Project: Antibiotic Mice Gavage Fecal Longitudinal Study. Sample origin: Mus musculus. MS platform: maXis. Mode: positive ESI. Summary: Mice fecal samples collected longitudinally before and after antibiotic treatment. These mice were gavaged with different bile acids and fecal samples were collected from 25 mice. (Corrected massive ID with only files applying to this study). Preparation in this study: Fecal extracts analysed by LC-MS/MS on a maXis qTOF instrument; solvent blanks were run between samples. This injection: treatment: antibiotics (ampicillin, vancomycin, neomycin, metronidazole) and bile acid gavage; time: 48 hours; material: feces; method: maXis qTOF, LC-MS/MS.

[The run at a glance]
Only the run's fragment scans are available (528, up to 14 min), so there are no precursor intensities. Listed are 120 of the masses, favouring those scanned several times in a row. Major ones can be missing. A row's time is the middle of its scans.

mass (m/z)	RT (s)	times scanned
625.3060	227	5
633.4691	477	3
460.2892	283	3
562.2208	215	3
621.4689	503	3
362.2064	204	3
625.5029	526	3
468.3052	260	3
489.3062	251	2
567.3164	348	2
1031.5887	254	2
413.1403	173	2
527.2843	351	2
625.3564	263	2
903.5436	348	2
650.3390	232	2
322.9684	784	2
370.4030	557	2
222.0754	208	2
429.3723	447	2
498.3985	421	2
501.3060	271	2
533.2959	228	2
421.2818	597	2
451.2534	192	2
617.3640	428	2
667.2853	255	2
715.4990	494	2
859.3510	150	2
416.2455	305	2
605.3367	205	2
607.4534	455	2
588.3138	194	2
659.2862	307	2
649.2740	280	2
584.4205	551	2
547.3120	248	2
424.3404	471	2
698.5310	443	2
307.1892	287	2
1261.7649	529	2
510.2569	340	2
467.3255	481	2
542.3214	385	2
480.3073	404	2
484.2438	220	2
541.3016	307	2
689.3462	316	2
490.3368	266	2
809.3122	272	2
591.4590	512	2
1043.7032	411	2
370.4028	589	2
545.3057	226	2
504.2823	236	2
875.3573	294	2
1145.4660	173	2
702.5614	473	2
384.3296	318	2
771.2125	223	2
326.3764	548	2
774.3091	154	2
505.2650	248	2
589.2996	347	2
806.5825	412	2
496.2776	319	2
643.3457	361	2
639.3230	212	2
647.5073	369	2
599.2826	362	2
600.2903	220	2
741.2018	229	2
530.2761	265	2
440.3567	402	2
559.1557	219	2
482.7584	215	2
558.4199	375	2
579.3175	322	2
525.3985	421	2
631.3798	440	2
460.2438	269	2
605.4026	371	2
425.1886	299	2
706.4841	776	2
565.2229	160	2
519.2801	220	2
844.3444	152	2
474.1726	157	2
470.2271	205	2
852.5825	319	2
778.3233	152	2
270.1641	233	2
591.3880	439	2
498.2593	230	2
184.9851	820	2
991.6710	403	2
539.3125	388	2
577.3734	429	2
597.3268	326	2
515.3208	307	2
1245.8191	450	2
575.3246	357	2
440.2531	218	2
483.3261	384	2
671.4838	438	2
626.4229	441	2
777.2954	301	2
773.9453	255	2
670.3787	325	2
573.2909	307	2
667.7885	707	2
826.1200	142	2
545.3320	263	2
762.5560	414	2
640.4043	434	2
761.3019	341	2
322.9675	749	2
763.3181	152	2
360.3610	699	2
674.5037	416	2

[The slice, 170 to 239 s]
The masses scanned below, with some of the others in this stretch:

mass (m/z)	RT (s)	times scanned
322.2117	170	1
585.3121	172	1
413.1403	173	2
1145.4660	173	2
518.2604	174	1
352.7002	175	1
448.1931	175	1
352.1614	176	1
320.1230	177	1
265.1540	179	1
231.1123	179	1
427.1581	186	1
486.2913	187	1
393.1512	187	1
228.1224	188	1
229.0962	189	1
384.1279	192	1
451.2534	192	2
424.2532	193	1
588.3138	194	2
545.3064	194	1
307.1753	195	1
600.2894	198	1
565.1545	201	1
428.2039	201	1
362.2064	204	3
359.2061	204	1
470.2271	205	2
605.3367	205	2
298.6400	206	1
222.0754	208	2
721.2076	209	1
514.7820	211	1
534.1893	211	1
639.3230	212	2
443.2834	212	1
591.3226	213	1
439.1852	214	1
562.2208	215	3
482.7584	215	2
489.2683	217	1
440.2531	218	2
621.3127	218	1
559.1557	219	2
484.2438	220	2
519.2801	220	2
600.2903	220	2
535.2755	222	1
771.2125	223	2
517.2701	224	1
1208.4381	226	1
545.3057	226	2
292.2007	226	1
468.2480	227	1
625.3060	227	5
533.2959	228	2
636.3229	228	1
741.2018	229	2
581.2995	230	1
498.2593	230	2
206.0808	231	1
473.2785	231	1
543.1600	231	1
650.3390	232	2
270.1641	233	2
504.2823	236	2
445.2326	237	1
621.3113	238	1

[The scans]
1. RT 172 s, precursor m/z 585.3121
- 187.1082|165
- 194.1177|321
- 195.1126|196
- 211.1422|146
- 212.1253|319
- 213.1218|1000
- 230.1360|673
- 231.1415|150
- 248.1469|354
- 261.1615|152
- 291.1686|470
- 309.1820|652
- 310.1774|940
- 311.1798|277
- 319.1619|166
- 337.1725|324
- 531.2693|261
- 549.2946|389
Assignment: Likely formula C27H44N4O10 ([M+H]+, ion C27H45N4O10+).
Structure candidates for C27H44N4O10 [M+H]+, most likely first: CC(C)CC(NCC(=O)C(O)C(O)C(O)CO)C(=O)N1CCCC1C(=O)N1CCCC1C(=O)N1CCCC1C(=O)O (in silico) (0.11); CCC(C)C(NCC(=O)C(O)C(O)C(O)CO)C(=O)N1CCCC1C(=O)N1CCCC1C(=O)N1CCCC1C(=O)O (in silico) (0.03); something else (0.86)
Peak assignments: 187.1082 C8H15N2O3+; 194.1177 C11H16NO2+; 195.1126 C10H15N2O2+; 212.1253 C9H16N4O2+•; 213.1218 C10H17N2O3+; 291.1686 C16H23N2O3+; 309.1820 C16H25N2O4+; 337.1725 C12H25N4O7+; 549.2946 C27H41N4O8+

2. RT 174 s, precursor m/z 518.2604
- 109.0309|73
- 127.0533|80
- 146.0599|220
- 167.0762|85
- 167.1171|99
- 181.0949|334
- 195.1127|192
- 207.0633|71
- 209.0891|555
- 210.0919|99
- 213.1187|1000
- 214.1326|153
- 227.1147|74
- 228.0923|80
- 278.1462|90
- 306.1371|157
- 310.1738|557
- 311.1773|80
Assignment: By mass alone: 127.0533 C10H7+.

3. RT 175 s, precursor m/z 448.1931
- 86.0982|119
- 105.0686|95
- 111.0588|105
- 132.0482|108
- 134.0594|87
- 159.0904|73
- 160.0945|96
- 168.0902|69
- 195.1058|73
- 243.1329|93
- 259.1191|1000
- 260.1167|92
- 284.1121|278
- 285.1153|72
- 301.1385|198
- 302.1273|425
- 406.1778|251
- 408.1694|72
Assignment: [M+H]+ of C19H25N7O6; best candidate, uncertain: NC1=NC2NCC(CNc3ccc(C(=O)NC(CCC(=O)O)C(=O)O)cc3)NC2C(=O)N1. This scan alone may not settle the call.
Structure candidates for C19H25N7O6 [M+H]+, most likely first: NC1=NC2NCC(CNc3ccc(C(=O)NC(CCC(=O)O)C(=O)O)cc3)NC2C(=O)N1 (0.55); something else (0.45)
Peak assignments: 134.0594 C8H8NO+; 159.0904 C10H11N2+; 243.1329 C11H19N2O4+; 259.1191 C13H15N4O2+; 260.1167 C17H14N3+

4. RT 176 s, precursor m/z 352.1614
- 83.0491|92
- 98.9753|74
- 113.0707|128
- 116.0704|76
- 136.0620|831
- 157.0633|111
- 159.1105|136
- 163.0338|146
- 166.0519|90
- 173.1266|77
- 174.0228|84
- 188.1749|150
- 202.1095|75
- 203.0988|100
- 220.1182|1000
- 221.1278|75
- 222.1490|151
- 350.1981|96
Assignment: [M+H]+ of C15H21N5O5; a weak lead is N-2-Hydroxycyclopentyladenosine, OCC1OC(n2cnc3c(NC4CCCC4O)ncnc32)C(O)C1O or something close to it.
Structure candidates for C15H21N5O5 [M+H]+, most likely first: N-2-Hydroxycyclopentyladenosine, OCC1OC(n2cnc3c(NC4CCCC4O)ncnc32)C(O)C1O (0.34); OCC1OC(n2cnc3c(NC4CCC(O)C4)ncnc32)C(O)C1O (0.04); something else (0.62)
Peak assignments: 83.0491 C5H7O+; 113.0707 C5H9N2O+; 116.0704 C5H10NO2+; 136.0620 C5H6N5+; 157.0633 C9H7N3+•; 163.0338 C4H7N2O5+; 221.1278 C12H17N2O2+; 222.1490 C13H20NO2+

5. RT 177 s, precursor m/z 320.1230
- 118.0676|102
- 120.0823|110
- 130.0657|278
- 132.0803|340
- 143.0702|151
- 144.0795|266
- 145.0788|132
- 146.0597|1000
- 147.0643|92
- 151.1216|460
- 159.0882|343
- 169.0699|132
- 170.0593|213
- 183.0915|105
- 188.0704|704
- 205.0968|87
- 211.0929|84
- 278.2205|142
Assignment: [M+H]+ of C15H17N3O5; a weak lead is O=C(CCC(=O)NC(Cc1c[nH]c2ccccc12)C(=O)O)NO or something close to it.
Peak assignments: 130.0657 C9H8N+; 132.0803 C9H10N+; 143.0702 C7H11O3+; 144.0795 C10H10N+; 146.0597 C9H8NO+; 170.0593 C11H8NO+; 183.0915 C12H11N2+; 188.0704 C11H10NO2+; 205.0968 C11H13N2O2+

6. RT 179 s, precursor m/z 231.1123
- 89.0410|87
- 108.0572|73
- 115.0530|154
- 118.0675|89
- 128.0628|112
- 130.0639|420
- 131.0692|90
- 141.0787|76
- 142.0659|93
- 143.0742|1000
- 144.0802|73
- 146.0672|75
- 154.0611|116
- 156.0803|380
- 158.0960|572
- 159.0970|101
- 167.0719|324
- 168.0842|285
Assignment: Ion formula C13H15N2O2+; adduct and structure open. This scan alone may not settle the call.

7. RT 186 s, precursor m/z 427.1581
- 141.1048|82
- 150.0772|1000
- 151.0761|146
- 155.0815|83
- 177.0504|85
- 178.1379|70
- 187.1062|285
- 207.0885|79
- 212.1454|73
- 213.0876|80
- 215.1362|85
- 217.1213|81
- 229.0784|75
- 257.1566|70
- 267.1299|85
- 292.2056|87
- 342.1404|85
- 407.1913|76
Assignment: By mass alone: 151.0761 C9H11O2+.

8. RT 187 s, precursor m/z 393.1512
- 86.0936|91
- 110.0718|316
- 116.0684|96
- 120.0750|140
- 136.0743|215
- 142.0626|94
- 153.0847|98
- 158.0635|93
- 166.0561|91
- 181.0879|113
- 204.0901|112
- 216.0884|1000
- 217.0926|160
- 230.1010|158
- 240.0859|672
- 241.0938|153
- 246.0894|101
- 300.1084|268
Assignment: Ion formula probably C16H21N6O6+. This scan alone may not settle the call.
Structure candidates for C16H20N6O6 [M+H]+, most likely first: COC(=O)NC(C(=O)OC)C(O)Cc1c(C)nc2n(C)c3nc[nH]c3c(=O)n12 (0.25); something else (0.75)
Peak assignments: 110.0718 C5H8N3+; 136.0743 C6H8N4+•; 181.0879 C13H11N+•; 204.0901 C11H12N2O2+•; 216.0884 C10H10N5O+; 230.1010 C10H16NO5+; 240.0859 C11H14NO5+; 241.0938 C9H13N4O4+; 300.1084 C14H14N5O3+

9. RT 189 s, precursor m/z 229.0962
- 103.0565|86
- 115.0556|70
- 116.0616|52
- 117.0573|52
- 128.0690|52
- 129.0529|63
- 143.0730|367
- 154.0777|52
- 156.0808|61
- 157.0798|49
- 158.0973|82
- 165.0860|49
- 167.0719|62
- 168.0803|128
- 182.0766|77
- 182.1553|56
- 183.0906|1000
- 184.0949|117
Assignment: Likely formula C13H12N2O2 ([M+H]+, ion C13H13N2O2+).
Peak assignments: 143.0730 C10H9N+•; 156.0808 C11H10N+; 168.0803 C12H10N+; 183.0906 C12H11N2+

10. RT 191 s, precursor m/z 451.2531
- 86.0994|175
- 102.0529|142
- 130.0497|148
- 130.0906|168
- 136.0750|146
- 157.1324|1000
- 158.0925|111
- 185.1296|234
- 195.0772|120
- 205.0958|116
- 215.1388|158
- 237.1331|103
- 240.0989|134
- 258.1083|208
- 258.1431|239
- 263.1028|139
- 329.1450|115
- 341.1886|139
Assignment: By mass alone: 130.0497 C5H8NO3+.

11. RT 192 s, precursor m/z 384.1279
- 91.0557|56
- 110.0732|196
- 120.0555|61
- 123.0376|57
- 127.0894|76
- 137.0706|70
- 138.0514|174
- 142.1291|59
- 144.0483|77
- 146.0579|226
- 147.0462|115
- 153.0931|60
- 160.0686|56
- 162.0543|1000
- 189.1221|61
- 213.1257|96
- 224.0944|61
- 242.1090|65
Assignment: Ion formula probably C17H22NO9+. This scan alone may not settle the call.
Peak assignments: 162.0543 C9H8NO2+; 213.1257 C15H17O+

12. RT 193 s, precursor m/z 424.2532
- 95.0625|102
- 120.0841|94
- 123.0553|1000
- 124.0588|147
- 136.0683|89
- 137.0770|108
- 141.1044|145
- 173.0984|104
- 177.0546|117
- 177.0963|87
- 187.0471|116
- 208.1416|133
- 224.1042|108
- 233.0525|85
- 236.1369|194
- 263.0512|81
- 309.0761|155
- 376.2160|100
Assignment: Not annotated.

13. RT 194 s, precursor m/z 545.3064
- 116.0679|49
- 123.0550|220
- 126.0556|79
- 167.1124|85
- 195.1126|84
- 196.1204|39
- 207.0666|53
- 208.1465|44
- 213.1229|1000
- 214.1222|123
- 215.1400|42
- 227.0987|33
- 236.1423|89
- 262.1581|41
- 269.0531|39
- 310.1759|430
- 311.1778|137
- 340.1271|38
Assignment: Likely formula C27H40N6O6 ([M+H]+, ion C27H41N6O6+).
Peak assignments: 123.0550 C6H7N2O+; 126.0556 C6H8NO2+; 195.1126 C10H15N2O2+; 207.0666 C12H7N4+; 213.1229 C10H17N2O3+; 214.1222 C14H16NO+; 215.1400 C10H19N2O3+; 236.1423 C17H18N+; 262.1581 C19H20N+; 310.1759 C15H24N3O4+

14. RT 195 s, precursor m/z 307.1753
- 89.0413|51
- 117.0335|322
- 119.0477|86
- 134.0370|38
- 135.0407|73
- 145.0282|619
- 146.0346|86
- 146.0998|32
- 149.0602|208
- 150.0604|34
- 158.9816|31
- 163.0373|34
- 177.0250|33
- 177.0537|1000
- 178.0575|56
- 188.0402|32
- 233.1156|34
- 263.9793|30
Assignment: Formula C15H22N4O3, ion [M+H]+. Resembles Feruloyl agmatine (COc1cc(C=CC(=O)NCCCCN=C(N)N)ccc1O) but not peak for peak; possibly an isomer.
Peak assignments: 117.0335 C8H5O+; 145.0282 C9H5O2+; 149.0602 C9H9O2+; 177.0537 C10H9O3+

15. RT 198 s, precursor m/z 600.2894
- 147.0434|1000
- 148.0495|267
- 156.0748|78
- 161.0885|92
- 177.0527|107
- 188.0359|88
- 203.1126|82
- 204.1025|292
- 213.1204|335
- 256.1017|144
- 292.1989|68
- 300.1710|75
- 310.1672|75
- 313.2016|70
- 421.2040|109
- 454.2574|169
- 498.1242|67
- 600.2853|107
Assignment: Ion formula probably C31H42N3O9+.
Peak assignments: 147.0434 C9H7O2+; 177.0527 C8H7N3O2+•; 204.1025 C12H14NO2+; 256.1017 C8H18NO8+; 300.1710 C17H22N3O2+; 313.2016 C17H29O5+; 454.2574 C27H36NO5+; 600.2853 C31H42N3O9+ precursor

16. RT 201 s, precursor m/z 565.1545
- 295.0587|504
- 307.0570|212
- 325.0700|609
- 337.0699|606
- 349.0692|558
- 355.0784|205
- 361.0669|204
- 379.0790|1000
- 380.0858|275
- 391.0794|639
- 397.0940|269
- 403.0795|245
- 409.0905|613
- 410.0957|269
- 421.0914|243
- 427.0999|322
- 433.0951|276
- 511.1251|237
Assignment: Ion formula C26H29O14+; adduct and structure open.

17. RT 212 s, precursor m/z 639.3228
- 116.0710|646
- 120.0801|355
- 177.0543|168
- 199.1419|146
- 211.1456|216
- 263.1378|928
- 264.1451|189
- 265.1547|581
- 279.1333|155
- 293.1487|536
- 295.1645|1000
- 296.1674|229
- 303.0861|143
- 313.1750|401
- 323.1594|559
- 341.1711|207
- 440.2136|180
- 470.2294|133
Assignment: Likely formula C30H46N4O11 ([M+H]+, ion C30H47N4O11+). Likely class: Carboxylic acids and derivatives.
Structure candidates for C30H46N4O11 [M+H]+, most likely first: CC(C)CC(NC(=O)C(NCC(=O)C(O)C(O)C(O)CO)C(C)O)C(=O)NC(Cc1ccccc1)C(=O)N1CCCC1C(=O)O (in silico) (0.18); something else (0.82)
Peak assignments: 116.0710 C5H10NO2+; 120.0801 C8H10N+; 177.0543 C10H9O3+; 263.1378 C14H19N2O3+; 264.1451 C11H22NO6+; 265.1547 C14H21N2O3+; 279.1333 C14H19N2O4+; 293.1487 C15H21N2O4+; 295.1645 C15H23N2O4+; 313.1750 C15H25N2O5+; 323.1594 C16H23N2O5+; 341.1711 C16H25N2O6+; 440.2136 C18H34NO11+; 470.2294 C27H34O7+•

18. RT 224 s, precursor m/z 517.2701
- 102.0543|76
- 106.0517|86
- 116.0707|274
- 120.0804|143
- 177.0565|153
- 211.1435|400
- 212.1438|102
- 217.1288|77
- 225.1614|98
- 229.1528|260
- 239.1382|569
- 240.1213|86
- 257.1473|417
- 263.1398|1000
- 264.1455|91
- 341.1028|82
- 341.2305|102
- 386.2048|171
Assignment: By mass alone: 120.0804 C8H10N+, 116.0707 C5H10NO2+, 102.0543 C4H8NO2+.

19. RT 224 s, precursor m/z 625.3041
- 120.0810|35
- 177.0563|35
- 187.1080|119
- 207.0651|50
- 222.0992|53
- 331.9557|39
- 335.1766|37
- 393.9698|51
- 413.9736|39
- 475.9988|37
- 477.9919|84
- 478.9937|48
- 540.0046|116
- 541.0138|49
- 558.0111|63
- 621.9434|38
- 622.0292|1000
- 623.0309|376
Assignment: Likely formula C29H44N4O11 ([M+H]+, ion C29H45N4O11+). Much of the strong signal is not assigned to this ion.

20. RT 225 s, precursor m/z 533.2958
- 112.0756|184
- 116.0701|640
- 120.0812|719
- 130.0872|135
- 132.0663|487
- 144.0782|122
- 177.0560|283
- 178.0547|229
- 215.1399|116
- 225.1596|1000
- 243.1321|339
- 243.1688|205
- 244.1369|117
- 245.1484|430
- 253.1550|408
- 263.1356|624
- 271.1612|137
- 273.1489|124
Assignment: Likely formula C27H40N4O7 ([M+H]+, ion C27H41N4O7+).
Peak assignments: 112.0756 C6H10NO+; 116.0701 C5H10NO2+; 120.0812 C8H10N+; 132.0663 C5H10NO3+; 177.0560 C13H7N+•; 215.1399 C10H19N2O3+; 225.1596 C12H21N2O2+; 243.1321 C11H19N2O4+; 243.1688 C12H23N2O3+; 245.1484 C11H21N2O4+; 253.1550 C13H21N2O3+; 263.1356 C9H19N4O5+; 271.1612 C8H23N4O6+; 273.1489 C17H21O3+

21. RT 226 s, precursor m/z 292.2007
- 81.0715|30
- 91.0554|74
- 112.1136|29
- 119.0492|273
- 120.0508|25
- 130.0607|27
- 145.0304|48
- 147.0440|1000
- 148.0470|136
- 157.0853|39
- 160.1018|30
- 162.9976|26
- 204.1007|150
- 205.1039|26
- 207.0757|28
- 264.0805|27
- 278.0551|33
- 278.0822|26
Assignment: Tentative formulas, best first: C16H26N3O2+ 0.19.

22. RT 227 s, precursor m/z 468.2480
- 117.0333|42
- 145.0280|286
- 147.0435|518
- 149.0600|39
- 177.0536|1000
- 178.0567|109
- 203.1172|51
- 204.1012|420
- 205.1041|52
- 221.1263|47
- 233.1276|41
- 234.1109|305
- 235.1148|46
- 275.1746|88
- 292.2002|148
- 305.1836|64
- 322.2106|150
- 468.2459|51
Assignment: [M+H]+ of C26H33N3O5; a weak lead is COc1cc(C=CC(=O)NCCCCN(CCCN)C(=O)C=Cc2ccc(O)cc2)ccc1O or something close to it.
Structure candidates for C26H33N3O5 [M+H]+, most likely first: COc1cc(C=CC(=O)NCCCCN(CCCN)C(=O)C=Cc2ccc(O)cc2)ccc1O (0.12); COc1cc(C=CC(=O)NCCCCNCCCNC(=O)C=Cc2ccc(O)cc2)ccc1O (0.11); COc1cc(C=CC(=O)N(CCCCN)CCCNC(=O)C=Cc2ccc(O)cc2)ccc1O (0.10); COc1cc(C=CC(=O)NCCCNCCCCNC(=O)C=Cc2ccc(O)cc2)ccc1O (0.05); something else (0.62)
Peak assignments: 117.0333 C8H5O+; 145.0280 C9H5O2+; 147.0435 C9H7O2+; 177.0536 C10H9O3+; 203.1172 C12H15N2O+; 204.1012 C12H14NO2+; 233.1276 C13H17N2O2+; 234.1109 C13H16NO3+; 275.1746 C16H23N2O2+; 292.2002 C16H26N3O2+; 305.1836 C17H25N2O3+; 322.2106 C17H28N3O3+; 468.2459 C26H34N3O5+ precursor

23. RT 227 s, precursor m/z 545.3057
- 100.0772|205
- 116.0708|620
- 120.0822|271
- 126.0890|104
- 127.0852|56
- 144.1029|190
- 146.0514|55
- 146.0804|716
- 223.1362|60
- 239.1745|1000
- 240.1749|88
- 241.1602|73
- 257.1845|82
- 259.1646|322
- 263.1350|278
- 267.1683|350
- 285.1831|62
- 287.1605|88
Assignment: By mass alone: 146.0804 C6H12NO3+, 116.0708 C5H10NO2+.

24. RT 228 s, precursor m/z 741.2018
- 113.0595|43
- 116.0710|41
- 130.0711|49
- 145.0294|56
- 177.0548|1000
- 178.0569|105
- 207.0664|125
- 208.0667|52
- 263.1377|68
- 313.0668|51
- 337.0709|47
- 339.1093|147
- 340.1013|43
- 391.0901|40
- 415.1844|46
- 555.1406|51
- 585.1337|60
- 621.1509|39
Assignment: Likely formula C36H36O17 ([M+H]+, ion C36H37O17+). This scan alone may not settle the call.
Peak assignments: 113.0595 C6H9O2+; 177.0548 C10H9O3+; 337.0709 C19H13O6+

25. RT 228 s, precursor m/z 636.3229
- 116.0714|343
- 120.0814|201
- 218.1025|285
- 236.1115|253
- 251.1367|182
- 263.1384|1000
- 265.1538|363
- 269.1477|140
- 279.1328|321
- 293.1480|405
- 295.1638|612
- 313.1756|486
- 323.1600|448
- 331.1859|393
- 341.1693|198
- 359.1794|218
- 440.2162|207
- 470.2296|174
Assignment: By mass alone: 120.0814 C8H10N+, 116.0714 C5H10NO2+. Possible markers: 120.0814 (phenylalanine immonium).

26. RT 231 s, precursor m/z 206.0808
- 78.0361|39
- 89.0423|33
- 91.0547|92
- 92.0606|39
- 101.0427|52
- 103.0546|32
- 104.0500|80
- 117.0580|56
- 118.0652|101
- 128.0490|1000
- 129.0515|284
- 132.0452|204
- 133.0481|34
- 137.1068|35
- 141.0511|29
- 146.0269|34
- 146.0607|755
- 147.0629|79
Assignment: [M+H]+ of C11H11NO3; best candidate, uncertain: Methyl oxindole-3-acetate, COC(=O)CC1C(=O)Nc2ccccc21.
Structure candidates for C11H11NO3 [M+H]+, most likely first: Methyl oxindole-3-acetate, COC(=O)CC1C(=O)Nc2ccccc21 (0.67); 2-(4-oxo-2,3-dihydro-1H-quinolin-2-yl)acetic acid, O=C(O)CC1CC(=O)c2ccccc2N1 (0.04); something else (0.29)
Peak assignments: 91.0547 C7H7+; 104.0500 C7H6N+; 118.0652 C8H8N+; 128.0490 C9H6N+; 132.0452 C8H6NO+; 146.0607 C9H8NO+

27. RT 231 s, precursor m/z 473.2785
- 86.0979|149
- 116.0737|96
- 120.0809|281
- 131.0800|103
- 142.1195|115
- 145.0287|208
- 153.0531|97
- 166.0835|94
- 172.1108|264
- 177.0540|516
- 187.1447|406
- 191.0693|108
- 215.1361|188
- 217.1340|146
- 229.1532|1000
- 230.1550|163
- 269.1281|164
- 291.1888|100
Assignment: By mass alone: 120.0809 C8H10N+. Possible markers: 120.0809 (phenylalanine immonium).

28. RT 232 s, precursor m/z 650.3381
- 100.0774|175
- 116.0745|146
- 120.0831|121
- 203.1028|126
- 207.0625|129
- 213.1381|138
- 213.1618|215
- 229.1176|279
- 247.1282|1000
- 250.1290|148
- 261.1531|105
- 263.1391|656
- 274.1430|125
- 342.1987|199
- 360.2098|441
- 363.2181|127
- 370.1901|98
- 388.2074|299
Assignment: Likely formula C31H47N5O10 ([M+H]+, ion C31H48N5O10+).
Peak assignments: 203.1028 C8H15N2O4+; 207.0625 C9H9N3O3+•; 213.1381 C14H17N2+; 229.1176 C10H17N2O4+; 247.1282 C10H19N2O5+; 263.1391 C14H19N2O3+; 274.1430 C16H20NO3+; 342.1987 C11H28N5O7+; 360.2098 C11H30N5O8+; 388.2074 C17H30N3O7+

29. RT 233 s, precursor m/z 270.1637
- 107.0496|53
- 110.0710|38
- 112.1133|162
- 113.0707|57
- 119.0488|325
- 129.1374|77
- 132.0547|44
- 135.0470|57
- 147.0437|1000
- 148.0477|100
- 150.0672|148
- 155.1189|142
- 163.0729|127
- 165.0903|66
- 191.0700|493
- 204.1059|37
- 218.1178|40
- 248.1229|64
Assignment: By mass alone: 113.0707 C5H9N2O+, 107.0496 C7H7O+.

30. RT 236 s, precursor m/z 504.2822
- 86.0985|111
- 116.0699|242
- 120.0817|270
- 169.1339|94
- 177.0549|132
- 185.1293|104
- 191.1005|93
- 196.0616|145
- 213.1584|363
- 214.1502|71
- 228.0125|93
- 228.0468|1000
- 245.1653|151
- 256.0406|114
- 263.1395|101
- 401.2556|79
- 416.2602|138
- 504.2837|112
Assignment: By mass alone: 169.1339 C9H17N2O+, 116.0699 C5H10NO2+.

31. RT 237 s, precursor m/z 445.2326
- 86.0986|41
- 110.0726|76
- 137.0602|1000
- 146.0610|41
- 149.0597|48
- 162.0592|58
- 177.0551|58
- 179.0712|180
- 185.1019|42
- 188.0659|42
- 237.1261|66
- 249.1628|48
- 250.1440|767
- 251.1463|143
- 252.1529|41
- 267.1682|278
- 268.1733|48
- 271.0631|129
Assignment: [M+H]+ of C24H32N2O6; best candidate, uncertain: JBIR-94, COc1cc(CCC(=O)NCCCCNC(=O)CCc2ccc(O)c(OC)c2)ccc1O.
Structure candidates for C24H32N2O6 [M+H]+, most likely first: JBIR-94, COc1cc(CCC(=O)NCCCCNC(=O)CCc2ccc(O)c(OC)c2)ccc1O (0.57); COc1ccc(CCC(=O)NCCCCNC(=O)CCc2ccc(OC)c(O)c2)cc1O (in silico) (0.03); something else (0.40)
Peak assignments: 137.0602 C8H9O2+; 149.0597 C9H9O2+; 177.0551 C10H9O3+; 237.1261 C17H17O+; 249.1628 C19H21+; 250.1440 C14H20NO3+

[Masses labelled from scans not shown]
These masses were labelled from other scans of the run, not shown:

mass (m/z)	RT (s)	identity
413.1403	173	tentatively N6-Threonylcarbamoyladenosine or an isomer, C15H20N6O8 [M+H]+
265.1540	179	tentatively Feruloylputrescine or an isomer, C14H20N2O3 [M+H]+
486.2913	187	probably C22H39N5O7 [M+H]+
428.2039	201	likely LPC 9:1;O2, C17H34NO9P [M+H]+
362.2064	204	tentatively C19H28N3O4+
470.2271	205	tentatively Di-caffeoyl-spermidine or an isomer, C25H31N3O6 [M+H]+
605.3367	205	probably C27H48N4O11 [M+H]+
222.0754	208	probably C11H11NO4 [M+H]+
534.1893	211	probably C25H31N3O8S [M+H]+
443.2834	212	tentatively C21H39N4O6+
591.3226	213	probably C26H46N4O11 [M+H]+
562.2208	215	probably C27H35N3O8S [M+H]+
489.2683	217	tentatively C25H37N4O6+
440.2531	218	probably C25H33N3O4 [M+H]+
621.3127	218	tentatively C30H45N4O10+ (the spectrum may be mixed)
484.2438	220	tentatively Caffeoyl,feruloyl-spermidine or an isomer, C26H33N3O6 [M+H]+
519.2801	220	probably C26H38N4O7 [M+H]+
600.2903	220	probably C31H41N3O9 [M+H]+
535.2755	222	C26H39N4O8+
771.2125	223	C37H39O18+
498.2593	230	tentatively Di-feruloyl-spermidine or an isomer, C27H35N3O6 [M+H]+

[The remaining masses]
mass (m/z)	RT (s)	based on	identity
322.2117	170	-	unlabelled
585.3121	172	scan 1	probably C27H44N4O10 [M+H]+
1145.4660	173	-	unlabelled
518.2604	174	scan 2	unlabelled
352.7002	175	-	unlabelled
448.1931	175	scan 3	tentatively NC1=NC2NCC(CNc3ccc(C(=O)NC(CCC(=O)O)C(=O)O)cc3)NC2C(=O)N1, C19H25N7O6 [M+H]+
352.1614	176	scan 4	tentatively N-2-Hydroxycyclopentyladenosine or an isomer, C15H21N5O5 [M+H]+
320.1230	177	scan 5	tentatively O=C(CCC(=O)NC(Cc1c[nH]c2ccccc12)C(=O)O)NO or an isomer, C15H17N3O5 [M+H]+
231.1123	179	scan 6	probably C13H15N2O2+
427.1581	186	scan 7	unlabelled
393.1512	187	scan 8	tentatively C16H21N6O6+
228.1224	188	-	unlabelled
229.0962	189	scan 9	probably C13H12N2O2 [M+H]+
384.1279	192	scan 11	tentatively C17H22NO9+
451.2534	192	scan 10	unlabelled
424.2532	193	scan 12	unlabelled
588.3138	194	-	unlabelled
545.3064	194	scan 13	probably C27H40N6O6 [M+H]+
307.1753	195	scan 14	tentatively Feruloyl agmatine or an isomer, C15H22N4O3 [M+H]+
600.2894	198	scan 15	tentatively C31H42N3O9+
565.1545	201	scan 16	probably C26H29O14+
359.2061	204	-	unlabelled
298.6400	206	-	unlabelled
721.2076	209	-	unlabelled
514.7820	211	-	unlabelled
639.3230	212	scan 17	probably C30H46N4O11 [M+H]+
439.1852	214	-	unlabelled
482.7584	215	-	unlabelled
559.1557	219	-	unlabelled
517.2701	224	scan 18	unlabelled
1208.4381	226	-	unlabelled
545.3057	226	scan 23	unlabelled
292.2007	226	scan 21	unlabelled
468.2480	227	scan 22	tentatively COc1cc(C=CC(=O)NCCCCN(CCCN)C(=O)C=Cc2ccc(O)cc2)ccc1O or an isomer, C26H33N3O5 [M+H]+
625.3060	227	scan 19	probably C29H44N4O11 [M+H]+ (the spectrum may be mixed)
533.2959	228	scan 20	probably C27H40N4O7 [M+H]+
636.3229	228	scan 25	unlabelled
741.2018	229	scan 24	probably C36H36O17 [M+H]+
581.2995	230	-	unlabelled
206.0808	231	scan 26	tentatively Methyl oxindole-3-acetate, C11H11NO3 [M+H]+
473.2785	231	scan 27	unlabelled
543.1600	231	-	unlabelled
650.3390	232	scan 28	probably C31H47N5O10 [M+H]+
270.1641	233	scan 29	unlabelled
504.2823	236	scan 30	unlabelled
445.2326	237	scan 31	tentatively JBIR-94, C24H32N2O6 [M+H]+
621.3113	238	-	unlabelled